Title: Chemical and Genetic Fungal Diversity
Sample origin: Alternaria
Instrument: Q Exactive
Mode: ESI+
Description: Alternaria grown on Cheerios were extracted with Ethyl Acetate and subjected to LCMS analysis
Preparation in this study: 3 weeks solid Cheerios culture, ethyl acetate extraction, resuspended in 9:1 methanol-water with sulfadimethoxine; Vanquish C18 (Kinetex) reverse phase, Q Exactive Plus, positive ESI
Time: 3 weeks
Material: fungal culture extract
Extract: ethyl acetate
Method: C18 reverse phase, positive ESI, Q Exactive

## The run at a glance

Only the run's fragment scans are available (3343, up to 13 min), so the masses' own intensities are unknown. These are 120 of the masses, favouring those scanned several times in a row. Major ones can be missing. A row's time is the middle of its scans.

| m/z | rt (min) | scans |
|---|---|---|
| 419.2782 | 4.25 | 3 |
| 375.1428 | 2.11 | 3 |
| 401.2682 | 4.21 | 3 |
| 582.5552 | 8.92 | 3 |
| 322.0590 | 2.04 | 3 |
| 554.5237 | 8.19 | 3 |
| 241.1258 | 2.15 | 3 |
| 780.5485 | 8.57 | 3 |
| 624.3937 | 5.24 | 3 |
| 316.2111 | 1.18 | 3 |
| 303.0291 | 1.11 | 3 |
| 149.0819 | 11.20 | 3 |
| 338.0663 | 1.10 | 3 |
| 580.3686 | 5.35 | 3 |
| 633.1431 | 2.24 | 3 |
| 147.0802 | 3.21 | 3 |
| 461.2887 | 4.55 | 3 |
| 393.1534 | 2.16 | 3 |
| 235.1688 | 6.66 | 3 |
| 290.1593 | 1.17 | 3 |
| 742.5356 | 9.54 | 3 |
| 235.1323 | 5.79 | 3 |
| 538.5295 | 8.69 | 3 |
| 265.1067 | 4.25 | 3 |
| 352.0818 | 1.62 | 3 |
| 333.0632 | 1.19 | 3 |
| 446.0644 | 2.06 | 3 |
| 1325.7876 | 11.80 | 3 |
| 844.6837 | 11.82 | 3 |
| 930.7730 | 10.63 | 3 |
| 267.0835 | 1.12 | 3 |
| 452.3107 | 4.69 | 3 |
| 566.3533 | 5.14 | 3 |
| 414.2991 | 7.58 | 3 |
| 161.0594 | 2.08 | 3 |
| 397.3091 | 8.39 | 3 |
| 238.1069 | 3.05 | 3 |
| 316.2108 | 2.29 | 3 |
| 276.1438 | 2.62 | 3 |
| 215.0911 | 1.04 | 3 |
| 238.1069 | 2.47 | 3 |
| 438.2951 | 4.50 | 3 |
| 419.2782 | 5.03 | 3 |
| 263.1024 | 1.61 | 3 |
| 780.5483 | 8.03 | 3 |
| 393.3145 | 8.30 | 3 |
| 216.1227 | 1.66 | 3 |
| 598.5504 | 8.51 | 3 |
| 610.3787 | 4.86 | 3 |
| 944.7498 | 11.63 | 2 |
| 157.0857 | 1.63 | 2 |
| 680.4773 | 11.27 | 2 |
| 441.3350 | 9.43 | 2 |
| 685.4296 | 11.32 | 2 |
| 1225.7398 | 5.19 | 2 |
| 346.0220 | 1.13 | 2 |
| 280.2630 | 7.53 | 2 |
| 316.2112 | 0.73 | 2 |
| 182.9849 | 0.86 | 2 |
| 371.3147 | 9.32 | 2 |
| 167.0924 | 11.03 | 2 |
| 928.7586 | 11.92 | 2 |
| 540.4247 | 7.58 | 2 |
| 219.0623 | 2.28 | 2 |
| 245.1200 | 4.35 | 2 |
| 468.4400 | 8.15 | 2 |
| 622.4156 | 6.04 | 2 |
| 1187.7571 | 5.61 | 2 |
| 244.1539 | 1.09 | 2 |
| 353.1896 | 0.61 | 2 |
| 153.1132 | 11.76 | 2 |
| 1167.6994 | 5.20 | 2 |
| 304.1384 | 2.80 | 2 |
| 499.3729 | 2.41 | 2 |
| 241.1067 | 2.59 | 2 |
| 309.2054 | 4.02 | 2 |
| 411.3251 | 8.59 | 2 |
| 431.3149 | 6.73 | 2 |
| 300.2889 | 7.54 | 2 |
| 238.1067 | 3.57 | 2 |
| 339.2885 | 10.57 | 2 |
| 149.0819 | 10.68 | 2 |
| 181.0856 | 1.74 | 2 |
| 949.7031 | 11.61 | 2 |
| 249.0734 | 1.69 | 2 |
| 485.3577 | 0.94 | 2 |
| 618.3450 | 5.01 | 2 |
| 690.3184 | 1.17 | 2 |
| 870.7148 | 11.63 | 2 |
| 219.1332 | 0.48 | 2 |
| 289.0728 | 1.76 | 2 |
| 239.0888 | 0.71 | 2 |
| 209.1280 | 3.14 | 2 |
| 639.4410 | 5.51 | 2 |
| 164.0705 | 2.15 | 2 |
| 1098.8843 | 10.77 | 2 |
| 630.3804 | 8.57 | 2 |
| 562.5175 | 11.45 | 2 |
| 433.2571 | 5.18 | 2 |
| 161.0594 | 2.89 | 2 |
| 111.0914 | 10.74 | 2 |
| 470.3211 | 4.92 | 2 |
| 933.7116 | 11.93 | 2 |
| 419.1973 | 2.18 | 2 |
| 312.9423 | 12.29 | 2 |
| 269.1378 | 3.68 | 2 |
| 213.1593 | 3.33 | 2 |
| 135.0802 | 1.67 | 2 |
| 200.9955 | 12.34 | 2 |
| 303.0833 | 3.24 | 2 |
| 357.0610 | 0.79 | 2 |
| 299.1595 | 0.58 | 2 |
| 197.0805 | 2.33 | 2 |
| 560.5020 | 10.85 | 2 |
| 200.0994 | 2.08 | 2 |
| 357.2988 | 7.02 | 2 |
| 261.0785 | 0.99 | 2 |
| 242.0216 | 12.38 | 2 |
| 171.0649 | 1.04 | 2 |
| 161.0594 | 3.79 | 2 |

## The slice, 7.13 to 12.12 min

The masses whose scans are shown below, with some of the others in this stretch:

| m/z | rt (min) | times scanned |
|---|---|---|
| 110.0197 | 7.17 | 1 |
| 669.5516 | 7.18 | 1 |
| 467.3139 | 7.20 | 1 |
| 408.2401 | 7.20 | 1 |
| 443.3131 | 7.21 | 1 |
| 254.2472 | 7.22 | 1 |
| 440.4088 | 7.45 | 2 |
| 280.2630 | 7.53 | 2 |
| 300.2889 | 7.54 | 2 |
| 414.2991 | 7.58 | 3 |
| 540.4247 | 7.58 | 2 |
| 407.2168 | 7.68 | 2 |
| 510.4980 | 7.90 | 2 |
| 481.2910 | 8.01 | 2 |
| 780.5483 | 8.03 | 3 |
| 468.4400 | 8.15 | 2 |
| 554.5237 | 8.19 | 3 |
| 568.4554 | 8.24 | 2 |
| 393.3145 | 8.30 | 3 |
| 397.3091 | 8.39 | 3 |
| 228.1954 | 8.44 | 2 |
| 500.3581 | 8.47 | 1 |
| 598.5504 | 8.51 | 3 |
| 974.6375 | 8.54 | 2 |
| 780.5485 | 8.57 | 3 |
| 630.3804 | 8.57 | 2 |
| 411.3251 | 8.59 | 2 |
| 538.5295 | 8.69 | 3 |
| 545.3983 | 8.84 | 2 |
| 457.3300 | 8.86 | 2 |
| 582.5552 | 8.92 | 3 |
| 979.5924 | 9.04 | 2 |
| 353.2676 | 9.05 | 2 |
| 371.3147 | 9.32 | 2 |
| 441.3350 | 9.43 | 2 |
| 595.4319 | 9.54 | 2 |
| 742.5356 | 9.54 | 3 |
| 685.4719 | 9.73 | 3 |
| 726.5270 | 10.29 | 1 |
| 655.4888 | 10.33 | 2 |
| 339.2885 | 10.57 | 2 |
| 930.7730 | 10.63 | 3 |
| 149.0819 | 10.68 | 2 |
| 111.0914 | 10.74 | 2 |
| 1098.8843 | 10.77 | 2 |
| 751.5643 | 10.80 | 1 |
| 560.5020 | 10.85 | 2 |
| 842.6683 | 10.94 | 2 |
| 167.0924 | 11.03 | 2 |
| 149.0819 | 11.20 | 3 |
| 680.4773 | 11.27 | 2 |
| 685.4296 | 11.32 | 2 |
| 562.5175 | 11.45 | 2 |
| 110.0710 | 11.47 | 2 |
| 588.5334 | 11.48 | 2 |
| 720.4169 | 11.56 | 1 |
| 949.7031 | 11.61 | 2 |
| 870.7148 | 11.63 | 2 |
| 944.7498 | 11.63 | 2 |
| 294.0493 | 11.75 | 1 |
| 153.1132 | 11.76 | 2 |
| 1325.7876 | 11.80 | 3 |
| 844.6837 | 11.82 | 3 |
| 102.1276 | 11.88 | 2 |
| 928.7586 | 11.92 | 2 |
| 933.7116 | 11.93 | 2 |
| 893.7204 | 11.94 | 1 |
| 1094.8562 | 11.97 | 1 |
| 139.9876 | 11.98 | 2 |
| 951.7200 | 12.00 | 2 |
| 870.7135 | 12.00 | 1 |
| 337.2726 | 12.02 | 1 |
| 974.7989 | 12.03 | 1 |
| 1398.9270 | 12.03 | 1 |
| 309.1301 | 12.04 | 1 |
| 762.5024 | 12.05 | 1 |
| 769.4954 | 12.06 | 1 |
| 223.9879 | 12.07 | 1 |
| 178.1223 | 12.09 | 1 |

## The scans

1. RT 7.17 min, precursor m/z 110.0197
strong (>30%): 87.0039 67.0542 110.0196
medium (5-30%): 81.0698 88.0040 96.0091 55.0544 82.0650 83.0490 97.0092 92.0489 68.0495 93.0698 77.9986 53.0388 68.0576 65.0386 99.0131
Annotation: Reads as inorganic or metal-containing ion. This scan alone may not settle the call. (p = 0.89)

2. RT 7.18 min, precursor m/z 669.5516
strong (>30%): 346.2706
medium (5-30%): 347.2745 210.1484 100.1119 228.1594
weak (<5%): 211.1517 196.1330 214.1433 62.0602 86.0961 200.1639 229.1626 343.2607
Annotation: Ion formula probably C40H74N2NaO4+. (p = 0.72).
Peak formulas, by exact mass:
- 100.1119 C6H14N+
- 210.1484 C12H20NO2+
- 228.1594 C12H22NO3+
- 346.2706 C20H37NNaO2+

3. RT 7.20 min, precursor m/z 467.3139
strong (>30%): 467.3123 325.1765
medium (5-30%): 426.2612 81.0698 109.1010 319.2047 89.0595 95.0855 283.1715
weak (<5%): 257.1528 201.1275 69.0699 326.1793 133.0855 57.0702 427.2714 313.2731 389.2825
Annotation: Tentatively the lipid LPA 20:0 (C23H47O7P, [M+H]+). This scan alone may not settle the call. (p = 0.68).
Peak formulas, by exact mass:
- 57.0702 C4H9+
- 69.0699 C5H9+
- 81.0698 C6H9+
- 89.0595 C4H9O2+
- 95.0855 C7H11+
- 109.1010 C8H13+
- 133.0855 C6H13O3+
- 201.1275 C14H17O+
- 313.2731 C19H37O3+
- 325.1765 C14H30O6P+
- 467.3123 C23H48O7P+ (precursor)

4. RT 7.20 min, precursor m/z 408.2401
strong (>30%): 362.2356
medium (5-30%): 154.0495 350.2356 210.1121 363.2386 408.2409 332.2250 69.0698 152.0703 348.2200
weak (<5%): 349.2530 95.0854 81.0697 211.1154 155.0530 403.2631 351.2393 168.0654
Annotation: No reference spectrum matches. Ranked ion formulas (unconfirmed): C19H38NO6S+ 0.61; C22H35ClN3O2+ 0.32. If right, neutral C19H37NO6S, [M+H]+. If C19H38NO6S+: peaks explained: 362.2356 C18H36NO4S+, 350.2356 C17H36NO4S+, 348.2200 C17H34NO4S+, 332.2250 C17H34NO3S+, 210.1121 C11H16NO3+, 154.0495 C7H8NO3+, 152.0703 C8H10NO2+, 69.0698 C5H9+. Neutral losses: CH2O2 to 362.2356.

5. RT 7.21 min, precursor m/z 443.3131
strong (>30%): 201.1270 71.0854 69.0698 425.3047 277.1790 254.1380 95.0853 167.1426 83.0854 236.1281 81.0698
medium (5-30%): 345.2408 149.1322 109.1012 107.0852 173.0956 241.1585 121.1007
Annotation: Ion formula probably C28H43O4+. This scan alone may not settle the call. (p = 0.88).
Peak formulas, by exact mass:
- 69.0698 C5H9+
- 71.0854 C5H11+
- 81.0698 C6H9+
- 83.0854 C6H11+
- 95.0853 C7H11+
- 107.0852 C8H11+
- 109.1012 C8H13+
- 121.1007 C9H13+
- 149.1322 C11H17+
- 167.1426 C11H19O+
- 173.0956 C12H13O+
- 201.1270 C14H17O+
- 241.1585 C17H21O+
- 277.1790 C17H25O3+
- 345.2408 C22H33O3+ loss of C6H10O
- 425.3047 C28H41O3+ loss of H2O

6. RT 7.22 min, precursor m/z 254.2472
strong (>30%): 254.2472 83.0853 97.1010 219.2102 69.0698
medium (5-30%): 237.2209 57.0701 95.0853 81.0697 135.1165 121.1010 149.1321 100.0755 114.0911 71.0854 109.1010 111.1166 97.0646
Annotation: C16H32NO+; most likely C16H31NO as [M+H]+. No structure assigned. (p = 0.75). Likely class: Fatty Acyls.
Peak formulas, by exact mass:
- 57.0701 C4H9+
- 69.0698 C5H9+
- 71.0854 C5H11+
- 81.0697 C6H9+
- 83.0853 C6H11+
- 95.0853 C7H11+
- 97.0646 C6H9O+
- 97.1010 C7H13+
- 100.0755 C5H10NO+
- 109.1010 C8H13+
- 111.1166 C8H15+
- 114.0911 C6H12NO+
- 121.1010 C9H13+
- 135.1165 C10H15+
- 219.2102 C16H27+ loss of H2O + NH3
- 237.2209 C16H29O+ loss of NH3
- 254.2472 C16H32NO+ (precursor)

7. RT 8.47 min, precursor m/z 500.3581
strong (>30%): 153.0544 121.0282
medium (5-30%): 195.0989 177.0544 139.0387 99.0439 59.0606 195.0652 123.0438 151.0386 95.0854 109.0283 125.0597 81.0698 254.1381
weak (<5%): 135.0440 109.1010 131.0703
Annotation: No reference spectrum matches. Formula: undetermined. Fragments with one fitting formula: 153.0544 C8H9O3+, 139.0387 C7H7O3+, 125.0597 C7H9O2+, 123.0438 C7H7O2+, 109.0283 C6H5O2+, 99.0439 C5H7O2+, 95.0854 C7H11+, 81.0698 C6H9+, 59.0606 C2H7N2+.

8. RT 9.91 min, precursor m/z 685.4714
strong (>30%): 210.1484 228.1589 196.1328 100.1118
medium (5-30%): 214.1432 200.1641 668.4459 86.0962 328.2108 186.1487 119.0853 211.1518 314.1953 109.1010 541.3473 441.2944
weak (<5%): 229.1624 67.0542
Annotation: C35H65N4O9+; most likely C35H61N3O9 as [M+NH4]+. No structure assigned. (p = 0.99). Likely class: Peptidomimetics.
Peak formulas, by exact mass:
- 67.0542 C5H7+
- 86.0962 C5H12N+
- 100.1118 C6H14N+
- 109.1010 C8H13+
- 119.0853 C9H11+
- 186.1487 C10H20NO2+
- 196.1328 C11H18NO2+
- 200.1641 C11H22NO2+
- 210.1484 C12H20NO2+
- 214.1432 C11H20NO3+
- 228.1589 C12H22NO3+
- 314.1953 C16H28NO5+
- 328.2108 C17H30NO5+
- 441.2944 C23H41N2O6+
- 541.3473 C28H49N2O8+
- 668.4459 C35H62N3O9+ loss of NH3
Candidates for C35H61N3O9 [M+NH4]+, with the chance of each:
- 0.10 Enniatin A1, CCC(C)C1C(=O)OC(C(C)C)C(=O)N(C)C(C(C)CC)C(=O)OC(C(C)C)C(=O)N(C)C(C(C)C)C(=O)OC(C(C)C)C(=O)N1C
- 0.03 CCC(C)C1C(=O)OC(C(C)C)C(=O)N(C)C(CC(C)C)C(=O)OC(C(C)C)C(=O)N(C)C(C(C)C)C(=O)OC(C(C)C)C(=O)N1C
- 0.87 not listed

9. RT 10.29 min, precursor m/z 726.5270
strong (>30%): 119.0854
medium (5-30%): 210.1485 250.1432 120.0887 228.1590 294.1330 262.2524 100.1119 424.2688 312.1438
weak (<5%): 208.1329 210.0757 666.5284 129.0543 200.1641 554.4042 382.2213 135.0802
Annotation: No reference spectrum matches. Ranked ion formulas (unconfirmed): C44H72NO7+ 0.31. Fragments with one fitting formula: 119.0854 C9H11+, 100.1119 C6H14N+.

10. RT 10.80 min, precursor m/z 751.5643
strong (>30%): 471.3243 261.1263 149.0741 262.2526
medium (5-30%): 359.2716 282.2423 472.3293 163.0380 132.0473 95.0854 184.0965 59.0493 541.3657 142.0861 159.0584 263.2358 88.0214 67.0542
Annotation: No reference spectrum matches. Ranked ion formulas (unconfirmed): C43H79N2O6S+ 0.38. Fragments with one fitting formula: 142.0861 C7H12NO2+, 95.0854 C7H11+, 67.0542 C5H7+, 59.0493 C3H7O+.

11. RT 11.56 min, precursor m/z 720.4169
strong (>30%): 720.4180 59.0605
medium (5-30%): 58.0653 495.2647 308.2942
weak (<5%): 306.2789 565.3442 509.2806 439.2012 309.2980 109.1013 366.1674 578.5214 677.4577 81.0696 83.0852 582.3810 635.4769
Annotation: [M+K]+ of C36H63N3O9; a weak lead is Enniatin A, CCC(C)C1C(=O)OC(C(C)C)C(=O)N(C)C(C(C)CC)C(=O)OC(C(C)C)C(=O)N(C)C(C(C)CC)C(=O)OC(C(C)C)C(=O)N1C or something close to it. This ion alone may not settle the call. (p = 0.64).
Peak formulas, by exact mass:
- 58.0653 C3H8N+
- 59.0605 C2H7N2+
- 81.0696 C6H9+
- 83.0852 C6H11+
- 109.1013 C8H13+
- 306.2789 C20H36NO+
- 308.2942 C20H38NO+
- 366.1674 C17H29KNO5+
- 509.2806 C21H46KN2O9+
- 565.3442 C25H54KN2O9+
- 720.4180 C36H63KN3O9+ (precursor)

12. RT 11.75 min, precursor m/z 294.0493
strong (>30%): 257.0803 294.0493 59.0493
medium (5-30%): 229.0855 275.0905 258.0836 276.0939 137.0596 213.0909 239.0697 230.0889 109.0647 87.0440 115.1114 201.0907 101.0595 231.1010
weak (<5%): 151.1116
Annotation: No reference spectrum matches. Formula: undetermined. Fragments with one fitting formula: 101.0595 C5H9O2+, 87.0440 C4H7O2+, 59.0493 C3H7O+.

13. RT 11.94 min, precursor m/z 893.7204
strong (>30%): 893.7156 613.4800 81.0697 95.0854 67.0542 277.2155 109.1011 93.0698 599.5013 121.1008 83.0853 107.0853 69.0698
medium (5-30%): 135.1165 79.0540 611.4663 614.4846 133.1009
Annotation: Ion formula probably C55H98NaO7+.
Peak formulas, by exact mass:
- 67.0542 C5H7+
- 69.0698 C5H9+
- 79.0540 C6H7+
- 81.0697 C6H9+
- 83.0853 C6H11+
- 93.0698 C7H9+
- 95.0854 C7H11+
- 107.0853 C8H11+
- 109.1011 C8H13+
- 121.1008 C9H13+
- 133.1009 C10H13+
- 135.1165 C10H15+
- 277.2155 C18H29O2+
- 611.4663 C39H63O5+
- 893.7156 C55H98NaO7+ (precursor)

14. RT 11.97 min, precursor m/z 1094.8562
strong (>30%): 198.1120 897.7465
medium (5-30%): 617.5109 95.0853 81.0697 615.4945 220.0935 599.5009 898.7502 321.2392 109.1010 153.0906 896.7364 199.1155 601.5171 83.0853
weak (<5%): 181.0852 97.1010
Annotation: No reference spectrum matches. Formula: undetermined. Fragments with one fitting formula: 109.1010 C8H13+, 95.0853 C7H11+, 83.0853 C6H11+, 81.0697 C6H9+.

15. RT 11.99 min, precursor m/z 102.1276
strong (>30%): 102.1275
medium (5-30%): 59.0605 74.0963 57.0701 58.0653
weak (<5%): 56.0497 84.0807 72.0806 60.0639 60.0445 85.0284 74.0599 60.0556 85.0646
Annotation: Composition C6H16N+; not identified further. (p = 1.00). Likely class: Organonitrogen compounds.
Peak formulas, by exact mass:
- 57.0701 C4H9+ loss of C2H7N
- 58.0653 C3H8N+ loss of C3H8
- 72.0806 C4H10N+ loss of C2H6
- 74.0963 C4H12N+ loss of C2H4
- 102.1275 C6H16N+ (precursor)

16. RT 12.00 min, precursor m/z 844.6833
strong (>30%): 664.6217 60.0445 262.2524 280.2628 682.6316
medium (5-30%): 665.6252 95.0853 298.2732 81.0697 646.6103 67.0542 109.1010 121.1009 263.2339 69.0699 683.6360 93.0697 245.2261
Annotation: Tentatively the lipid HexCer 42:1;O4 (C48H93NO10, [M+H]+). (p = 0.63).
Peak formulas, by exact mass:
- 60.0445 C2H6NO+
- 67.0542 C5H7+
- 69.0699 C5H9+
- 81.0697 C6H9+
- 93.0697 C7H9+
- 95.0853 C7H11+
- 109.1010 C8H13+
- 121.1009 C9H13+
- 245.2261 C18H29+
- 262.2524 C18H32N+
- 280.2628 C18H34NO+
- 298.2732 C18H36NO2+
- 646.6103 C42H80NO3+
- 664.6217 C42H82NO4+
- 682.6316 C42H84NO5+

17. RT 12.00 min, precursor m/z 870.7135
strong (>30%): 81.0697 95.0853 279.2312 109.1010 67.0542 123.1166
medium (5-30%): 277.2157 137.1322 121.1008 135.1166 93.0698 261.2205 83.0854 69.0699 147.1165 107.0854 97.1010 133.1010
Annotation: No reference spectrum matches. Formula: undetermined. Fragments with one fitting formula: 147.1165 C11H15+, 137.1322 C10H17+, 135.1166 C10H15+, 133.1010 C10H13+, 123.1166 C9H15+, 121.1008 C9H13+, 109.1010 C8H13+, 107.0854 C8H11+, 97.1010 C7H13+, 95.0853 C7H11+, 93.0698 C7H9+, 83.0854 C6H11+, 81.0697 C6H9+, 69.0699 C5H9+, 67.0542 C5H7+.

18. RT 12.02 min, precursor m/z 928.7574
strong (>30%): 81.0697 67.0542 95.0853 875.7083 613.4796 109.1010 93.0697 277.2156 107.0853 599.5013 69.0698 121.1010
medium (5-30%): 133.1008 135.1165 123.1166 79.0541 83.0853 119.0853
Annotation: Ion formula probably C57H102NO8+.
Peak formulas, by exact mass:
- 67.0542 C5H7+
- 69.0698 C5H9+
- 79.0541 C6H7+
- 81.0697 C6H9+
- 83.0853 C6H11+
- 93.0697 C7H9+
- 95.0853 C7H11+
- 107.0853 C8H11+
- 109.1010 C8H13+
- 119.0853 C9H11+
- 121.1010 C9H13+
- 123.1166 C9H15+
- 133.1008 C10H13+
- 135.1165 C10H15+
- 277.2156 C18H29O2+
- 599.5013 C39H67O4+
- 613.4796 C39H65O5+
- 875.7083 C57H95O6+ loss of 2 H2O + NH3

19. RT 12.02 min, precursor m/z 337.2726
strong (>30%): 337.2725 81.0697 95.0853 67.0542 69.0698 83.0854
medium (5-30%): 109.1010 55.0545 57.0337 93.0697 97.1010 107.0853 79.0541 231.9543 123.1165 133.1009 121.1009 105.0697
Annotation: Probably MG 18:2, C21H38O4, as [M+H-H2O]+. (p = 0.70).
Peak formulas, by exact mass:
- 55.0545 C4H7+
- 57.0337 C3H5O+
- 67.0542 C5H7+
- 69.0698 C5H9+
- 79.0541 C6H7+
- 81.0697 C6H9+
- 83.0854 C6H11+
- 93.0697 C7H9+
- 95.0853 C7H11+
- 97.1010 C7H13+
- 105.0697 C8H9+
- 107.0853 C8H11+
- 109.1010 C8H13+
- 121.1009 C9H13+
- 123.1165 C9H15+
- 133.1009 C10H13+
- 337.2725 C21H37O3+ (precursor)

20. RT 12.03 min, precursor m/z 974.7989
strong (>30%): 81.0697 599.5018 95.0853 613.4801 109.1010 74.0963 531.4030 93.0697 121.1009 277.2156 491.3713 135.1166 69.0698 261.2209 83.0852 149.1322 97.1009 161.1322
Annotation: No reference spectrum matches. Formula: undetermined. Fragments with one fitting formula: 161.1322 C12H17+, 149.1322 C11H17+, 135.1166 C10H15+, 121.1009 C9H13+, 109.1010 C8H13+, 97.1009 C7H13+, 95.0853 C7H11+, 93.0697 C7H9+, 83.0852 C6H11+, 81.0697 C6H9+, 74.0963 C4H12N+, 69.0698 C5H9+.

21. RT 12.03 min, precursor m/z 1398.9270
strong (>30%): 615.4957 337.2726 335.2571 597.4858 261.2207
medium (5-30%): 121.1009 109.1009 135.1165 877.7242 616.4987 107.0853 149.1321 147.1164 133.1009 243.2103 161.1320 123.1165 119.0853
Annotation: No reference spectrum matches. Formula: undetermined. Fragments with one fitting formula: 161.1320 C12H17+, 149.1321 C11H17+, 147.1164 C11H15+, 135.1165 C10H15+, 133.1009 C10H13+, 123.1165 C9H15+, 121.1009 C9H13+, 119.0853 C9H11+, 109.1009 C8H13+, 107.0853 C8H11+.

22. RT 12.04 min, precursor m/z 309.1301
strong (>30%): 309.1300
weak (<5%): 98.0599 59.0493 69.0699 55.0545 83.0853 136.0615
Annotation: C14H22NaO6+; most likely C14H22O6 as [M+Na]+. No structure assigned. This scan alone may not settle the call. (p = 0.70).
Peak formulas, by exact mass:
- 55.0545 C4H7+
- 59.0493 C3H7O+
- 69.0699 C5H9+
- 83.0853 C6H11+
- 309.1300 C14H22NaO6+ (precursor)

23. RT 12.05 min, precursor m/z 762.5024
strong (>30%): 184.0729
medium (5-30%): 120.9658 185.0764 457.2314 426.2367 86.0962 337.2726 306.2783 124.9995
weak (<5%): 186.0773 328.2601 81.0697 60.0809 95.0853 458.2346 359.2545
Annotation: Composition C41H74NNaO8P+; not identified further. (p = 0.91). Likely class: Glycerophospholipids. This scan alone may not settle the call.
Peak formulas, by exact mass:
- 86.0962 C5H12N+
- 306.2783 C20H36NO+
- 337.2726 C21H37O3+
- 426.2367 C20H38NNaO5P+
- 457.2314 C21H39NaO7P+

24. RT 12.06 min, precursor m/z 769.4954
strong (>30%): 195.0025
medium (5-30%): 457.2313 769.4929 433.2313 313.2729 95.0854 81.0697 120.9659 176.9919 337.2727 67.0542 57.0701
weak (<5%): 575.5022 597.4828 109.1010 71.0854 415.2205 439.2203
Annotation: C40H75NaO10P+; most likely C40H75O10P as [M+Na]+. No structure assigned. (p = 0.86). Likely class: Glycerophospholipids. This scan alone may not settle the call.
Peak formulas, by exact mass:
- 57.0701 C4H9+
- 67.0542 C5H7+
- 71.0854 C5H11+
- 81.0697 C6H9+
- 95.0854 C7H11+
- 109.1010 C8H13+
- 176.9919 C3H7NaO5P+
- 195.0025 C3H9NaO6P+
- 313.2729 C19H37O3+
- 337.2727 C21H37O3+
- 415.2205 C19H37NaO6P+
- 433.2313 C19H39NaO7P+
- 439.2203 C21H37NaO6P+
- 457.2313 C21H39NaO7P+
- 575.5022 C37H67O4+
- 769.4929 C40H75NaO10P+ (precursor)

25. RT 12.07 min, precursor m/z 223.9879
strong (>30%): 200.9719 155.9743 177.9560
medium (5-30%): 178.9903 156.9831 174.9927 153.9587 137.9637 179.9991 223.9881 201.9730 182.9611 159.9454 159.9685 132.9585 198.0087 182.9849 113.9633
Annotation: Reads as inorganic or metal-containing ion. (p = 0.80)

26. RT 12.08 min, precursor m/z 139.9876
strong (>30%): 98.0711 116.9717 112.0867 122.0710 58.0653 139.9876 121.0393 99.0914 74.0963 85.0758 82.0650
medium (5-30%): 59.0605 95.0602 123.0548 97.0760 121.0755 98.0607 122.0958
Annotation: Reads as inorganic or metal-containing ion. This scan alone may not settle the call. (p = 0.78)

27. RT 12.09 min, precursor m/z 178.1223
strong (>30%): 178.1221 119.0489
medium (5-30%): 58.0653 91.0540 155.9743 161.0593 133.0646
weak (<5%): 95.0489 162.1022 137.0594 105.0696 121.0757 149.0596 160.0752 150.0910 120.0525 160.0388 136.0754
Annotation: C11H16NO+; most likely C11H15NO as [M+H]+. No structure assigned. (p = 0.88).
Peak formulas, by exact mass:
- 58.0653 C3H8N+
- 91.0540 C7H7+ loss of C4H9NO
- 95.0489 C6H7O+ loss of C5H9N
- 105.0696 C8H9+ loss of C3H7NO
- 119.0489 C8H7O+ loss of C3H9N
- 133.0646 C9H9O+ loss of C2H7N
- 136.0754 C8H10NO+ loss of C3H6
- 150.0910 C9H12NO+ loss of C2H4
- 178.1221 C11H16NO+ (precursor)

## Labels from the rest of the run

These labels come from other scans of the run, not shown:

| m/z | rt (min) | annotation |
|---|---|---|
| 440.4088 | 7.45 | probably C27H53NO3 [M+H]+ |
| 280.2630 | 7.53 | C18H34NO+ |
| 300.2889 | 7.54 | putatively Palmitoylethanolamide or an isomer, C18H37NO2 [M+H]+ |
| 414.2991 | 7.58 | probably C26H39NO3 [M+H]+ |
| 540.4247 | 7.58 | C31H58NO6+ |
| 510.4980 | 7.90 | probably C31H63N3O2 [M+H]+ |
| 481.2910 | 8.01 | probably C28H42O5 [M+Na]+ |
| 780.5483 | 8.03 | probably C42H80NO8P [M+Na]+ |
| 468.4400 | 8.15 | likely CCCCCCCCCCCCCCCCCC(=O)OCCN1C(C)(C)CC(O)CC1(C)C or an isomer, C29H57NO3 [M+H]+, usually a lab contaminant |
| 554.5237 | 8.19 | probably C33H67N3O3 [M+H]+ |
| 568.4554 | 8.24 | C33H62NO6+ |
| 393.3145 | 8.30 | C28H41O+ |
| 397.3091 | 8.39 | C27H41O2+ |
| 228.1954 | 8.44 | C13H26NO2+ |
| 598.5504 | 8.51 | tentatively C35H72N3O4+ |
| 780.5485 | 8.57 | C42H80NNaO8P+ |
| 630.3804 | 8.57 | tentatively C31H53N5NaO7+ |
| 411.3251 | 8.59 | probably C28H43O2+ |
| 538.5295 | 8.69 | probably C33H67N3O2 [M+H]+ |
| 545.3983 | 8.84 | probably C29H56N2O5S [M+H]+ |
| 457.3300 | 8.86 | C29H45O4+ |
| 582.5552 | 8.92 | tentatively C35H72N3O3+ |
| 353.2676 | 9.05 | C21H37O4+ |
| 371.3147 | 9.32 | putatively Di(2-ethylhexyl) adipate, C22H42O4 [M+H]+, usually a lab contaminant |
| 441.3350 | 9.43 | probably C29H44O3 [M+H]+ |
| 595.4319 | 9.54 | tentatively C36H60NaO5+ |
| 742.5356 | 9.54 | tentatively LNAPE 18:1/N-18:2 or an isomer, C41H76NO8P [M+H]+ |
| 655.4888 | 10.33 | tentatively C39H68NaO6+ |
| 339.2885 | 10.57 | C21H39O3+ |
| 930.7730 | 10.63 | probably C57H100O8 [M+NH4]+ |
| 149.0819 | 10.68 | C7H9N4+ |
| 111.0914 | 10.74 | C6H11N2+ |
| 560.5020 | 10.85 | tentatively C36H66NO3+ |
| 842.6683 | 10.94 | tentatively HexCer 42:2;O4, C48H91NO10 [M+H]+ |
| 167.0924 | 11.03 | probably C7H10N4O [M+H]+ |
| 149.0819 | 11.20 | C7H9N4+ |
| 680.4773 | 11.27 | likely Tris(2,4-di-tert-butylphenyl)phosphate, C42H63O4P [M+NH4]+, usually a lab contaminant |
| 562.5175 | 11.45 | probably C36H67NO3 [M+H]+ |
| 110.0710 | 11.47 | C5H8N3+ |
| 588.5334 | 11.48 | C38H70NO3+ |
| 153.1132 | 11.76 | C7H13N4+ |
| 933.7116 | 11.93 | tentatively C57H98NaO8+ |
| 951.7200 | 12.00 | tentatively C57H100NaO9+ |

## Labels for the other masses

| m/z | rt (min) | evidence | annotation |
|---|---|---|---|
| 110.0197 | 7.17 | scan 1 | probably an inorganic or metal-containing ion |
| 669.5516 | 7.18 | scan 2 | tentatively C40H74N2NaO4+ |
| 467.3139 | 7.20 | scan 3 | tentatively LPA 20:0, C23H47O7P [M+H]+ |
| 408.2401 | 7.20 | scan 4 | not assigned |
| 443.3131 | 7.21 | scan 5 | tentatively C28H43O4+ |
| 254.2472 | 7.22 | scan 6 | probably C16H31NO [M+H]+ |
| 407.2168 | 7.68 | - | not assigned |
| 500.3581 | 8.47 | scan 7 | not assigned |
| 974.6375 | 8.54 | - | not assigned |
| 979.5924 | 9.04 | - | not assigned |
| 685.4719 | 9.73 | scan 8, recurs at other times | probably C35H61N3O9 [M+NH4]+ (perhaps background, or a peak's tail) |
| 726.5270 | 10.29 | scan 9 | not assigned |
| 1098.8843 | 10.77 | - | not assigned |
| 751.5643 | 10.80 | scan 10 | not assigned |
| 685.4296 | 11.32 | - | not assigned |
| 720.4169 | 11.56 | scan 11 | tentatively Enniatin A or an isomer, C36H63N3O9 [M+K]+ |
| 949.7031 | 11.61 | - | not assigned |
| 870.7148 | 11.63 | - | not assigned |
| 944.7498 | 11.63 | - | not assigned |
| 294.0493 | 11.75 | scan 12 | not assigned |
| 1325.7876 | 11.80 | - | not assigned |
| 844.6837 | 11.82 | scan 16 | tentatively HexCer 42:1;O4, C48H93NO10 [M+H]+ |
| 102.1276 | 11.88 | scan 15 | C6H16N+ |
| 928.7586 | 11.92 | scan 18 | tentatively C57H102NO8+ |
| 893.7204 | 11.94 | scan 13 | tentatively C55H98NaO7+ |
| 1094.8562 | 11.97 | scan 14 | not assigned |
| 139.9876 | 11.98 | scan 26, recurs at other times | probably an inorganic or metal-containing ion (perhaps background, or a peak's tail) |
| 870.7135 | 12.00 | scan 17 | not assigned |
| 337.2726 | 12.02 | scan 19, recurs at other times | likely MG 18:2, C21H38O4 [M+H-H2O]+ (perhaps background, or a peak's tail) |
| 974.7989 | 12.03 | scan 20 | not assigned |
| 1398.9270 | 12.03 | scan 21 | not assigned |
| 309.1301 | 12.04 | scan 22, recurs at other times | probably C14H22O6 [M+Na]+ (perhaps background, or a peak's tail) |
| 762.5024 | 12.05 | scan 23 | probably C41H74NNaO8P+ |
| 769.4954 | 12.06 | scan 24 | probably C40H75O10P [M+Na]+ |
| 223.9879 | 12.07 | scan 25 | probably an inorganic or metal-containing ion |
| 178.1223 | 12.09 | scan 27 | probably C11H15NO [M+H]+ |